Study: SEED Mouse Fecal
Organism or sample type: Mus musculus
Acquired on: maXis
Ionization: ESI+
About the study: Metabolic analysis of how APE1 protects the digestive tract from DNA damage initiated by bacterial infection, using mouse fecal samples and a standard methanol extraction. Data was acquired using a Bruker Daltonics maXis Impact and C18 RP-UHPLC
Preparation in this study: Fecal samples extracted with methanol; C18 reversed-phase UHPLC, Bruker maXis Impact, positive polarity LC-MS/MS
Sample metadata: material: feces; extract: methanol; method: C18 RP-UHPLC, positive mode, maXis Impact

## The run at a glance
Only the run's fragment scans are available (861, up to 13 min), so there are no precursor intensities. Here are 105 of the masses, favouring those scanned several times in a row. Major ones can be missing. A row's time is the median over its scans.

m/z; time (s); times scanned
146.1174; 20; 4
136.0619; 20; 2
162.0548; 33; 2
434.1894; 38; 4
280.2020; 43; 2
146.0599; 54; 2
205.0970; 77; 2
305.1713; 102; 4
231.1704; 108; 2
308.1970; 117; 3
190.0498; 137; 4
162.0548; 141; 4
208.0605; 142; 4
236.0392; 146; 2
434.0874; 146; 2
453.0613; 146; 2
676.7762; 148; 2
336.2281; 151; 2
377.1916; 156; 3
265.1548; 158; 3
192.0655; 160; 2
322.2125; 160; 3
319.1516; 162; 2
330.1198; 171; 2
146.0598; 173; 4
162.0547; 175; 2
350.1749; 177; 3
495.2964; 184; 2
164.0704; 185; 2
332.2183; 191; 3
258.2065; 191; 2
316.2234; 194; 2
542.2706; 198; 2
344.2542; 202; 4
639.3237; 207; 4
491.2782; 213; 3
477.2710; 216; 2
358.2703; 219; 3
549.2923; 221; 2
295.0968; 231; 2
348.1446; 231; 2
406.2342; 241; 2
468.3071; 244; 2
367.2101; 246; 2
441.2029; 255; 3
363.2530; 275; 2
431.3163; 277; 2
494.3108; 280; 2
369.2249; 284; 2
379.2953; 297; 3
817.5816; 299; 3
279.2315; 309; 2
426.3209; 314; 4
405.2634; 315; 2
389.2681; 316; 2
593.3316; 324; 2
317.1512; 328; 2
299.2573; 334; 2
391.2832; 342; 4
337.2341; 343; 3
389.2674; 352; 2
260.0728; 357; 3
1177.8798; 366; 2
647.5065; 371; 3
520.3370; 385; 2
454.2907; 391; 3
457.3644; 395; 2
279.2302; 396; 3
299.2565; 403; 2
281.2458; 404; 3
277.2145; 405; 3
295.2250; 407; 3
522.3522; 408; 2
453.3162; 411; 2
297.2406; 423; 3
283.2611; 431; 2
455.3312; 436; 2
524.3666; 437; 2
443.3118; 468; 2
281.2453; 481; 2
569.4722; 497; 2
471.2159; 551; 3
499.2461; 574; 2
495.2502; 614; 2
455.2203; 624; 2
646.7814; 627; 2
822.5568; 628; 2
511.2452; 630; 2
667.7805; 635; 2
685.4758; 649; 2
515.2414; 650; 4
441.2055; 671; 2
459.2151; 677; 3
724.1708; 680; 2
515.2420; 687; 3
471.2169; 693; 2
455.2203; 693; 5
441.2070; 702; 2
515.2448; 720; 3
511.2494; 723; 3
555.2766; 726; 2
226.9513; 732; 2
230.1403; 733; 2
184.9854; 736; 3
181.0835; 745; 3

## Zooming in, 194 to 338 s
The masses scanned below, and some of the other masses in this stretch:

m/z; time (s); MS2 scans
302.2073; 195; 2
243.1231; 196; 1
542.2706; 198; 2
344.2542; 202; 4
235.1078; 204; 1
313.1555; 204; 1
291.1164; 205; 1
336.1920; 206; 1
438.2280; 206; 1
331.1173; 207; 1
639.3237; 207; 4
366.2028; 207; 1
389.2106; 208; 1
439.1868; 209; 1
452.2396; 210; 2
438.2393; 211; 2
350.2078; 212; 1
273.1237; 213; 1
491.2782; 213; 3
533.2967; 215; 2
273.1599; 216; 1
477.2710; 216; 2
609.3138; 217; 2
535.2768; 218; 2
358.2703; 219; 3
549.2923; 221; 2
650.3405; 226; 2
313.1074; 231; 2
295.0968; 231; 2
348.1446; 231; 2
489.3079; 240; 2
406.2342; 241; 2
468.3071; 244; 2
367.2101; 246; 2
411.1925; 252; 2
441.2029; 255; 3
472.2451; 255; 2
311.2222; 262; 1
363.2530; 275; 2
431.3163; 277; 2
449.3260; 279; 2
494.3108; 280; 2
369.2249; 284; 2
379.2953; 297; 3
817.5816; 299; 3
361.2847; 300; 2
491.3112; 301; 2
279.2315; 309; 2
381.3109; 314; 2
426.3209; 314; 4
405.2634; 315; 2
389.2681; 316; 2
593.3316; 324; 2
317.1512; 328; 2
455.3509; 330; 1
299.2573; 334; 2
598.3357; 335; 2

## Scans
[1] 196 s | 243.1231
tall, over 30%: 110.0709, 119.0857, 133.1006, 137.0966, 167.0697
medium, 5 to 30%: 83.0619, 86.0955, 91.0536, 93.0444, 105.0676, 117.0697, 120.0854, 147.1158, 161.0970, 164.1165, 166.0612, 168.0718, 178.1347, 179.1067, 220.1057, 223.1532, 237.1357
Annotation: Neutral losses: CH2O2 + H2O to 179.1067. Low-mass fragments fit 86.0955 C5H12N+, 83.0619 C4H7N2+. Commonly read as 86.0955 (leucine or isoleucine immonium), though other structures fit. No confident formula. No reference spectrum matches.

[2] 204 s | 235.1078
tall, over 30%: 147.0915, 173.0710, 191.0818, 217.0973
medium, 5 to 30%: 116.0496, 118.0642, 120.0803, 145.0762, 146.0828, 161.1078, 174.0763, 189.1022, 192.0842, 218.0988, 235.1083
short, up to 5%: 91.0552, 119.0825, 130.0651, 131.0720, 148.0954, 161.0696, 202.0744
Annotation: [M+H]+ of C12H14N2O3; best candidate, uncertain: 4-(2-hydroxyethyl)-6,7-dimethyl-1H-quinoxaline-2,3-dione, Cc1cc2[nH]c(=O)c(=O)n(CCO)c2cc1C. (p = 0.57).
Assigned peaks: 116.0496 C8H6N+; 118.0642 C8H8N+; 120.0803 C8H10N+; 145.0762 C9H9N2+ (loss of C3H6O3); 147.0915 C9H11N2+ (loss of C3H4O3); 161.1078 C10H13N2+ (loss of C2H2O3); 173.0710 C10H9N2O+ (loss of C2H6O2); 189.1022 C11H13N2O+ (loss of CH2O2); 191.0818 C10H11N2O2+ (loss of C2H4O); 217.0973 C12H13N2O2+ (loss of H2O); 235.1083 C12H15N2O3+ precursor
Structure candidates for C12H14N2O3 [M+H]+, most likely first: 4-(2-hydroxyethyl)-6,7-dimethyl-1H-quinoxaline-2,3-dione, Cc1cc2[nH]c(=O)c(=O)n(CCO)c2cc1C 57%; other 43%

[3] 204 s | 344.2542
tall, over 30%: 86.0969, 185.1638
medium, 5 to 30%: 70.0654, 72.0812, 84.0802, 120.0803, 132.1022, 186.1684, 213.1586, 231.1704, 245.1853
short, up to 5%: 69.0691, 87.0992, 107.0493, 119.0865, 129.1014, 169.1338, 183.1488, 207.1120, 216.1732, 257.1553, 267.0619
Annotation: Ion C17H34N3O4+, likely [M+H]+ of C17H33N3O4; structure open. (p = 0.95). Class: Polypeptides.
Assigned peaks: 70.0654 C4H8N+; 72.0812 C4H10N+; 84.0802 C5H10N+; 86.0969 C5H12N+; 120.0803 C8H10N+; 132.1022 C6H14NO2+; 185.1638 C10H21N2O+; 213.1586 C11H21N2O2+; 231.1704 C11H23N2O3+; 245.1853 C12H25N2O3+ (loss of C5H9NO)
Structure candidates for C17H33N3O4 [M+H]+, most likely first: Val-Ile-Ile, CCC(C)C(NC(=O)C(NC(=O)C(N)C(C)C)C(C)CC)C(=O)O 6%; Val-Ile-Leu, CCC(C)C(NC(=O)C(N)C(C)C)C(=O)NC(CC(C)C)C(=O)O 4%; Val-Leu-Ile, CCC(C)C(NC(=O)C(CC(C)C)NC(=O)C(N)C(C)C)C(=O)O 3%; other 87%

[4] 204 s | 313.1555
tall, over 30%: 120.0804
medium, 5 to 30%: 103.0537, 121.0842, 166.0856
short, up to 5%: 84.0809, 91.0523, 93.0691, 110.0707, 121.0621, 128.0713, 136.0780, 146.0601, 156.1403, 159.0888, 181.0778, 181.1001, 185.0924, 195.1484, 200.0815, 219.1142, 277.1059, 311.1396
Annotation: Likely Phe-Phe, NC(Cc1ccccc1)C(=O)NC(Cc1ccccc1)C(=O)O or a close isomer (C18H20N2O3, [M+H]+). (p = 0.84). Class: Carboxylic acids and derivatives.
Assigned peaks: 103.0537 C8H7+; 120.0804 C8H10N+; 146.0601 C9H8NO+; 166.0856 C9H12NO2+

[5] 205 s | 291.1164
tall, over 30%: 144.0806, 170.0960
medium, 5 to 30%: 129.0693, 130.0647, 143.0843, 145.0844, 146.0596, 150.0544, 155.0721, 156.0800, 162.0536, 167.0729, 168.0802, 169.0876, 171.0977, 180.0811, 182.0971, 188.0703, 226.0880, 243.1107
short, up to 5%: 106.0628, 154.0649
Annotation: Ion C15H19N2O2S+, likely [M+H]+ of C15H18N2O2S; structure open. (p = 0.87).
Assigned peaks: 106.0628 C7H8N+; 129.0693 C10H9+; 130.0647 C9H8N+; 143.0843 C11H11+; 144.0806 C10H10N+; 146.0596 C9H8NO+; 150.0544 C8H8NO2+; 154.0649 C11H8N+; 156.0800 C11H10N+; 162.0536 C9H8NO2+; 168.0802 C12H10N+; 170.0960 C12H12N+; 180.0811 C13H10N+; 188.0703 C11H10NO2+; 243.1107 C14H15N2O2+ (loss of CH4S)
Structure candidates for C15H18N2O2S [M+H]+, most likely first: CSCCC1NC(C(=O)O)Cc2c1[nH]c1ccccc21 (in silico) 18%; other 82%

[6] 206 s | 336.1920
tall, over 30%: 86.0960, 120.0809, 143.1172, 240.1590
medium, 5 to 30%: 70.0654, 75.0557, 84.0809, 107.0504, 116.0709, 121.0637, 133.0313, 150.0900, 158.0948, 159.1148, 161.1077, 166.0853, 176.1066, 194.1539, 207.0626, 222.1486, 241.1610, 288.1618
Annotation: [M+H]+ of C17H25N3O4; a weak lead is Gly-Leu-Phe, CC(C)CC(NC(=O)CN)C(=O)NC(Cc1ccccc1)C(=O)O or something close to it. (p = 0.50).
Assigned peaks: 70.0654 C4H8N+; 75.0557 C2H7N2O+; 84.0809 C5H10N+; 86.0960 C5H12N+; 107.0504 C7H7O+; 116.0709 C5H10NO2+; 120.0809 C8H10N+; 121.0637 C8H9O+; 143.1172 C7H15N2O+; 150.0900 C9H12NO+; 158.0948 C11H12N+; 159.1148 C12H15+; 161.1077 C10H13N2+; 166.0853 C9H12NO2+; 176.1066 C11H14NO+; 194.1539 C12H20NO+; 222.1486 C13H20NO2+; 240.1590 C13H22NO3+ (loss of C4H4N2O)
Structure candidates for C17H25N3O4 [M+H]+, most likely first: Gly-Leu-Phe, CC(C)CC(NC(=O)CN)C(=O)NC(Cc1ccccc1)C(=O)O 26%; Leu-Gly-Phe, CC(C)CC(N)C(=O)NCC(=O)NC(Cc1ccccc1)C(=O)O 16%; Gly-Ile-Phe, CCC(C)C(NC(=O)CN)C(=O)NC(Cc1ccccc1)C(=O)O 5%; other 53%

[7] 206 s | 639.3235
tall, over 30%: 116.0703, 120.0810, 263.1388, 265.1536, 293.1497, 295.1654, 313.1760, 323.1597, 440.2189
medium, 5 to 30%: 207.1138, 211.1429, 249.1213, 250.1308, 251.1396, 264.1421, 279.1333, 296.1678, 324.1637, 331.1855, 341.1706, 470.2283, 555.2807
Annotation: Best ion formula, uncertain: C30H47N4O11+. (p = 0.64).
Assigned peaks: 116.0703 C5H10NO2+; 120.0810 C8H10N+; 211.1429 C11H19N2O2+; 249.1213 C13H17N2O3+; 250.1308 C16H16N3+; 265.1536 C14H21N2O3+; 279.1333 C14H19N2O4+; 440.2189 C17H34N3O10+
Structure candidates for C30H46N4O11 [M+H]+, most likely first: CC(C)CC(NC(=O)C(NCC(=O)C(O)C(O)C(O)CO)C(C)O)C(=O)NC(Cc1ccccc1)C(=O)N1CCCC1C(=O)O (in silico) 14%; other 86%

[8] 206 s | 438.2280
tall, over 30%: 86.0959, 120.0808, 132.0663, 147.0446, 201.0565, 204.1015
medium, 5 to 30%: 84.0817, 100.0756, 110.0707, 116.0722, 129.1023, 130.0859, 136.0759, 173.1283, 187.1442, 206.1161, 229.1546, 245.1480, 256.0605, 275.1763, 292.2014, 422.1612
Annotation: Low-mass fragments fit 86.0959 C5H12N+, 84.0817 C5H10N+. Commonly read as 86.0959 (leucine or isoleucine immonium), 84.0817 (lysine or pipecolate immonium), though other structures fit. No confident formula. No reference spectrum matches.

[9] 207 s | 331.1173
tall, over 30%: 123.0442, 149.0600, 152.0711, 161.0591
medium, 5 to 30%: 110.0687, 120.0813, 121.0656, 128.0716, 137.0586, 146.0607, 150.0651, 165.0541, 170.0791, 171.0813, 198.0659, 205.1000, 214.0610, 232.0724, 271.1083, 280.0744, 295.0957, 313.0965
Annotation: Best ion formula, uncertain: C18H19O6+. A better scan would help confirm this. (p = 0.76).
Assigned peaks: 121.0656 C8H9O+; 123.0442 C7H7O2+; 137.0586 C8H9O2+; 149.0600 C9H9O2+; 161.0591 C10H9O2+; 165.0541 C9H9O3+; 205.1000 C16H13+; 295.0957 C18H15O4+ (loss of 2 H2O)

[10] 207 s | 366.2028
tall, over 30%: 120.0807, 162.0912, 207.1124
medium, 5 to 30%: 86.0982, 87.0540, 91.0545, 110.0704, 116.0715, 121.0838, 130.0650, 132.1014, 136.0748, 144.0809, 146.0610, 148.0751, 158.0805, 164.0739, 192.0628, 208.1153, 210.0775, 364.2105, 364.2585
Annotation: Ion C18H28N3O5+, likely [M+H]+ of C18H27N3O5; structure open. (p = 0.94). Class: Polypeptides.
Assigned peaks: 87.0540 C3H7N2O+; 91.0545 C7H7+; 110.0704 C5H8N3+; 116.0715 C5H10NO2+; 120.0807 C8H10N+; 130.0650 C9H8N+; 132.1014 C6H14NO2+; 136.0748 C8H10NO+; 144.0809 C10H10N+; 146.0610 C9H8NO+; 148.0751 C9H10NO+; 158.0805 C7H12NO3+; 162.0912 C10H12NO+; 207.1124 C11H15N2O2+; 210.0775 C10H12NO4+
Structure candidates for C18H27N3O5 [M+H]+, most likely first: Ser-Phe-Leu, CC(C)CC(NC(=O)C(Cc1ccccc1)NC(=O)C(N)CO)C(=O)O 23%; Ser-Phe-Ile, CCC(C)C(NC(=O)C(Cc1ccccc1)NC(=O)C(N)CO)C(=O)O 15%; other 62%

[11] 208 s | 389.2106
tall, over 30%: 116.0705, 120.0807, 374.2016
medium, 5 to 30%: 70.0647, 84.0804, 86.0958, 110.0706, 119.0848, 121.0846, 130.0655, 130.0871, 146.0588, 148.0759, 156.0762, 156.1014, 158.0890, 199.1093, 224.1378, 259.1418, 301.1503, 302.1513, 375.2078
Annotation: Low-mass fragments fit 116.0705 C5H10NO2+, 86.0958 C5H12N+, 84.0804 C5H10N+, 70.0647 C4H8N+. Commonly read as 86.0958 (leucine or isoleucine immonium), 84.0804 (lysine or pipecolate immonium), though other structures fit. No confident formula. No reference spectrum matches.

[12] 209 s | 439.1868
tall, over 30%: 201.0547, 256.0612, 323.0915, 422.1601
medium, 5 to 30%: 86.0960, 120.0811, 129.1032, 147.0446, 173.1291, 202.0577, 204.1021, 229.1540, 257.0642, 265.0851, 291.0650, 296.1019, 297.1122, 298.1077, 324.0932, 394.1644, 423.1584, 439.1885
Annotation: Ion C24H27N2O6+, likely [M+H]+ of C24H26N2O6; structure open. (p = 0.83).
Assigned peaks: 86.0960 C5H12N+; 120.0811 C8H10N+; 129.1032 C6H13N2O+; 147.0446 C9H7O2+; 173.1291 C8H17N2O2+; 201.0547 C12H9O3+; 204.1021 C12H14NO2+; 256.0612 C14H10NO4+; 265.0851 C17H13O3+; 291.0650 C18H11O4+; 297.1122 C18H17O4+; 298.1077 C17H16NO4+; 323.0915 C19H15O5+; 394.1644 C23H24NO5+ (loss of CH3NO); 422.1601 C24H24NO6+ (loss of NH3); 439.1885 C24H27N2O6+ precursor

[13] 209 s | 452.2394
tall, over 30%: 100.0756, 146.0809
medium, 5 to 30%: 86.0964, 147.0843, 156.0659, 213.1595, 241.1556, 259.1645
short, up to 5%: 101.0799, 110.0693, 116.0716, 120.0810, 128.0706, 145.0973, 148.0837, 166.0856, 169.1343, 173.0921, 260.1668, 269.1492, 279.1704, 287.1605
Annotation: Ion C22H34N3O7+, likely [M+H]+ of C22H33N3O7; structure open. (p = 0.88). Class: Carboxylic acids and derivatives.
Assigned peaks: 86.0964 C5H12N+; 100.0756 C5H10NO+; 146.0809 C6H12NO3+; 156.0659 C7H10NO3+; 213.1595 C11H21N2O2+; 259.1645 C12H23N2O4+

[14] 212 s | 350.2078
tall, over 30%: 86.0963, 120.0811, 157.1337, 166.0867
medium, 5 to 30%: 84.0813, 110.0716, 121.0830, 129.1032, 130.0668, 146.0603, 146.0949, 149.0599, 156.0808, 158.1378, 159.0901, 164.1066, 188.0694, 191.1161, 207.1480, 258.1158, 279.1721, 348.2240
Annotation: [M+H]+ of C18H27N3O4; a weak lead is Ala-Leu-Phe, CC(C)CC(NC(=O)C(C)N)C(=O)NC(Cc1ccccc1)C(=O)O or something close to it. (p = 0.52). Class: Polypeptides.
Assigned peaks: 84.0813 C5H10N+; 86.0963 C5H12N+; 110.0716 C5H8N3+; 120.0811 C8H10N+; 129.1032 C6H13N2O+; 146.0603 C9H8NO+; 146.0949 C10H12N+; 149.0599 C9H9O2+; 156.0808 C11H10N+; 157.1337 C8H17N2O+; 159.0901 C10H11N2+; 164.1066 C10H14NO+; 166.0867 C9H12NO2+; 188.0694 C11H10NO2+; 191.1161 C11H15N2O+; 207.1480 C12H19N2O+
Structure candidates for C18H27N3O4 [M+H]+, most likely first: Ala-Leu-Phe, CC(C)CC(NC(=O)C(C)N)C(=O)NC(Cc1ccccc1)C(=O)O 40%; Ala-Ile-Phe, CCC(C)C(NC(=O)C(C)N)C(=O)NC(Cc1ccccc1)C(=O)O 4%; Ala-Phe-Leu, CC(C)CC(NC(=O)C(Cc1ccccc1)NC(=O)C(C)N)C(=O)O 3%; other 53%

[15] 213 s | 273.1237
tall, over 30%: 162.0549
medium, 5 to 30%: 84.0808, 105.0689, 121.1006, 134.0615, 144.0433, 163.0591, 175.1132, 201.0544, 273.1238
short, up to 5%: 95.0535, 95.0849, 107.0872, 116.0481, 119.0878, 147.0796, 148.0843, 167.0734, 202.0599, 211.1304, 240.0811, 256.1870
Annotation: Low-mass fragments fit 84.0808 C5H10N+. Commonly read as 84.0808 (lysine or pipecolate immonium), though other structures fit. Tentative formulas, best first: C15H17N2O3+, score 0.32. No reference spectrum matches.

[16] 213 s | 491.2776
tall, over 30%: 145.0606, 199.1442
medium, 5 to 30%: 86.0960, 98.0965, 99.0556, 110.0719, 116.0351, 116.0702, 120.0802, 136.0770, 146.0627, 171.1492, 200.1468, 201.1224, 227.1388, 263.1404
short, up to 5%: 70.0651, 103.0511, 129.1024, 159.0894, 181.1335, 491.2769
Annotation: Low-mass fragments fit 116.0702 C5H10NO2+, 99.0556 C4H7N2O+, 98.0965 C6H12N+, 86.0960 C5H12N+. No confident formula. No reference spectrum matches.

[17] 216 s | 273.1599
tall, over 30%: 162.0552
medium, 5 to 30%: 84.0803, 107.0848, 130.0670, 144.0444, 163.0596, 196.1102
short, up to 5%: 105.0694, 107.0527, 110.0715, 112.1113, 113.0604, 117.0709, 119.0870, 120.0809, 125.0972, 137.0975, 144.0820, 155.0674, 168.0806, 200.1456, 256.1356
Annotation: Ion C16H21N2O2+, likely [M+H]+ of C16H20N2O2; structure open. A better scan would help confirm this. (p = 0.77).
Assigned peaks: 84.0803 C5H10N+; 105.0694 C8H9+; 107.0848 C8H11+; 120.0809 C8H10N+; 144.0444 C9H6NO+; 162.0552 C9H8NO2+; 168.0806 C12H10N+; 196.1102 C14H14N+ (loss of C2H7NO2)
Structure candidates for C16H20N2O2 [M+H]+, most likely first: CC(C)CC1NC(C(=O)O)Cc2c1[nH]c1ccccc21 18%; CCCCC1NC(C(=O)O)Cc2c1[nH]c1ccccc21 4%; CC(C)=CCc1[nH]c2ccccc2c1CC(N)C(=O)O 3%; other 75%

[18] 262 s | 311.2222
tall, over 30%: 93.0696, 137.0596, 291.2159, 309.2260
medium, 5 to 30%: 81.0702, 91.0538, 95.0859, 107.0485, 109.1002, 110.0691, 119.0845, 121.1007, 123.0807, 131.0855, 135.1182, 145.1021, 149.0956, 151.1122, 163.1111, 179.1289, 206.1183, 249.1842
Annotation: Best ion formula, uncertain: C18H31O4+. (p = 0.68).
Assigned peaks: 81.0702 C6H9+; 91.0538 C7H7+; 93.0696 C7H9+; 95.0859 C7H11+; 107.0485 C7H7O+; 109.1002 C8H13+; 119.0845 C9H11+; 121.1007 C9H13+; 123.0807 C8H11O+; 131.0855 C10H11+; 137.0596 C8H9O2+; 145.1021 C11H13+; 149.0956 C10H13O+; 151.1122 C10H15O+; 163.1111 C11H15O+; 179.1289 C8H19O4+; 249.1842 C16H25O2+ (loss of C2H6O2)

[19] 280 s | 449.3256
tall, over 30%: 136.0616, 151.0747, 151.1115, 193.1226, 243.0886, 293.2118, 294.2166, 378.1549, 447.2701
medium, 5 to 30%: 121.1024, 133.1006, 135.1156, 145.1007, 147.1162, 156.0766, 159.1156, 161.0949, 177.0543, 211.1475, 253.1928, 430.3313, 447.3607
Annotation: Low-mass fragments fit 121.1024 C9H13+. No confident formula. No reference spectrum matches.

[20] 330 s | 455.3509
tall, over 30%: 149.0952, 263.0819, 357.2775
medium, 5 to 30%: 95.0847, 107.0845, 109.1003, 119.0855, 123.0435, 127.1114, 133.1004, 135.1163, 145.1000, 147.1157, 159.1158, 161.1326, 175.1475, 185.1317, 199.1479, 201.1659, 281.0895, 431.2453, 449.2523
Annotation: Best ion formula, uncertain: C30H47O3+. (p = 0.80).
Assigned peaks: 95.0847 C7H11+; 107.0845 C8H11+; 109.1003 C8H13+; 119.0855 C9H11+; 123.0435 C7H7O2+; 127.1114 C8H15O+; 133.1004 C10H13+; 135.1163 C10H15+; 145.1000 C11H13+; 147.1157 C11H15+; 149.0952 C10H13O+; 159.1158 C12H15+; 161.1326 C12H17+; 175.1475 C13H19+; 185.1317 C14H17+; 199.1479 C15H19+; 357.2775 C24H37O2+ (loss of C6H10O)

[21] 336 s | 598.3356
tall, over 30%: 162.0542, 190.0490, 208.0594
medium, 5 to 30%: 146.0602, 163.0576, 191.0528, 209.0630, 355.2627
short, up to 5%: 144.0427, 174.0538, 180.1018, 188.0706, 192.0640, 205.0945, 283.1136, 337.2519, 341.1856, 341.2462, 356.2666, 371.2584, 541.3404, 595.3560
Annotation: Tentative formulas, best first: C27H53NO11P+, score 0.13; C34H48NO8+, score 0.13. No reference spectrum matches.

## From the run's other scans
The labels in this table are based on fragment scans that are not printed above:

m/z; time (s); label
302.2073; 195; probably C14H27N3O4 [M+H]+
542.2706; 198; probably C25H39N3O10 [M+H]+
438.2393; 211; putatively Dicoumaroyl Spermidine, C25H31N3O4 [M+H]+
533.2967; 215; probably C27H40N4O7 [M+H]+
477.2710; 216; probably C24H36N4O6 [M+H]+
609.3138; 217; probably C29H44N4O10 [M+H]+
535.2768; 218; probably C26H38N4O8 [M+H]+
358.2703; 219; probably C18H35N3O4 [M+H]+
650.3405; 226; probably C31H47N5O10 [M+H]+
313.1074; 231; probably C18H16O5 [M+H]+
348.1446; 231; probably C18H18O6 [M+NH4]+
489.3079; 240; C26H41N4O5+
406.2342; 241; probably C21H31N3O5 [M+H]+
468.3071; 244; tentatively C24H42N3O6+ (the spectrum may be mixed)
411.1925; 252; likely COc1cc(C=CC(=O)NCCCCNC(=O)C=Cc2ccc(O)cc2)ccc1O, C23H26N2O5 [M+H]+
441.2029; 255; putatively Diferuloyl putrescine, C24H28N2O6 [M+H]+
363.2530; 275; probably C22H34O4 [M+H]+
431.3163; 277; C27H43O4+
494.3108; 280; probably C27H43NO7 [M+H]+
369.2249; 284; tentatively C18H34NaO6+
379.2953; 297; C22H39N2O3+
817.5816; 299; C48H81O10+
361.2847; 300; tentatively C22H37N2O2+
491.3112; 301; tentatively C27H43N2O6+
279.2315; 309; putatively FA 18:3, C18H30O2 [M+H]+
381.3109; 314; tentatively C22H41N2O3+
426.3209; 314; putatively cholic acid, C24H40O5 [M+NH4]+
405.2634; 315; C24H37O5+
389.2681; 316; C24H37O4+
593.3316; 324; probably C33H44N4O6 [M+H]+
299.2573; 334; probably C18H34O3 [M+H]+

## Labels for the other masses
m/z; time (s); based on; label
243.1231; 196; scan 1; unknown
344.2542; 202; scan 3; probably C17H33N3O4 [M+H]+
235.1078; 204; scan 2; tentatively 4-(2-hydroxyethyl)-6,7-dimethyl-1H-quinoxaline-2,3-dione, C12H14N2O3 [M+H]+
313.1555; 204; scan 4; likely Phe-Phe or an isomer, C18H20N2O3 [M+H]+
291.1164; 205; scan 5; probably C15H18N2O2S [M+H]+
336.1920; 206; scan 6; tentatively Gly-Leu-Phe or an isomer, C17H25N3O4 [M+H]+
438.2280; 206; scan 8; unknown
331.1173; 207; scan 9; tentatively C18H19O6+
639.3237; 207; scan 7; tentatively C30H47N4O11+
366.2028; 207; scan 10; probably C18H27N3O5 [M+H]+
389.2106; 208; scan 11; unknown
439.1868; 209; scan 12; probably C24H26N2O6 [M+H]+
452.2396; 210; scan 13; probably C22H33N3O7 [M+H]+
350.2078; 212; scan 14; tentatively Ala-Leu-Phe or an isomer, C18H27N3O4 [M+H]+
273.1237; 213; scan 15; unknown
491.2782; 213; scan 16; unknown
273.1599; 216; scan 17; probably C16H20N2O2 [M+H]+
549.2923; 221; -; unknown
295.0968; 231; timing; probably [M+H-H2O]+ of the molecule that gives 313.1074 (C18H16O5)
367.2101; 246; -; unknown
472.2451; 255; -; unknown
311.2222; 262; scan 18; tentatively C18H31O4+
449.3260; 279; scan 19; unknown
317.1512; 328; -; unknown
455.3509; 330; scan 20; tentatively C30H47O3+
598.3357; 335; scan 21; unknown

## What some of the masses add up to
- At 231 s, 2 masses probably come from one molecule, C18H16O5: 313.1074 [M+H]+ and 295.0968 [M+H-H2O]+.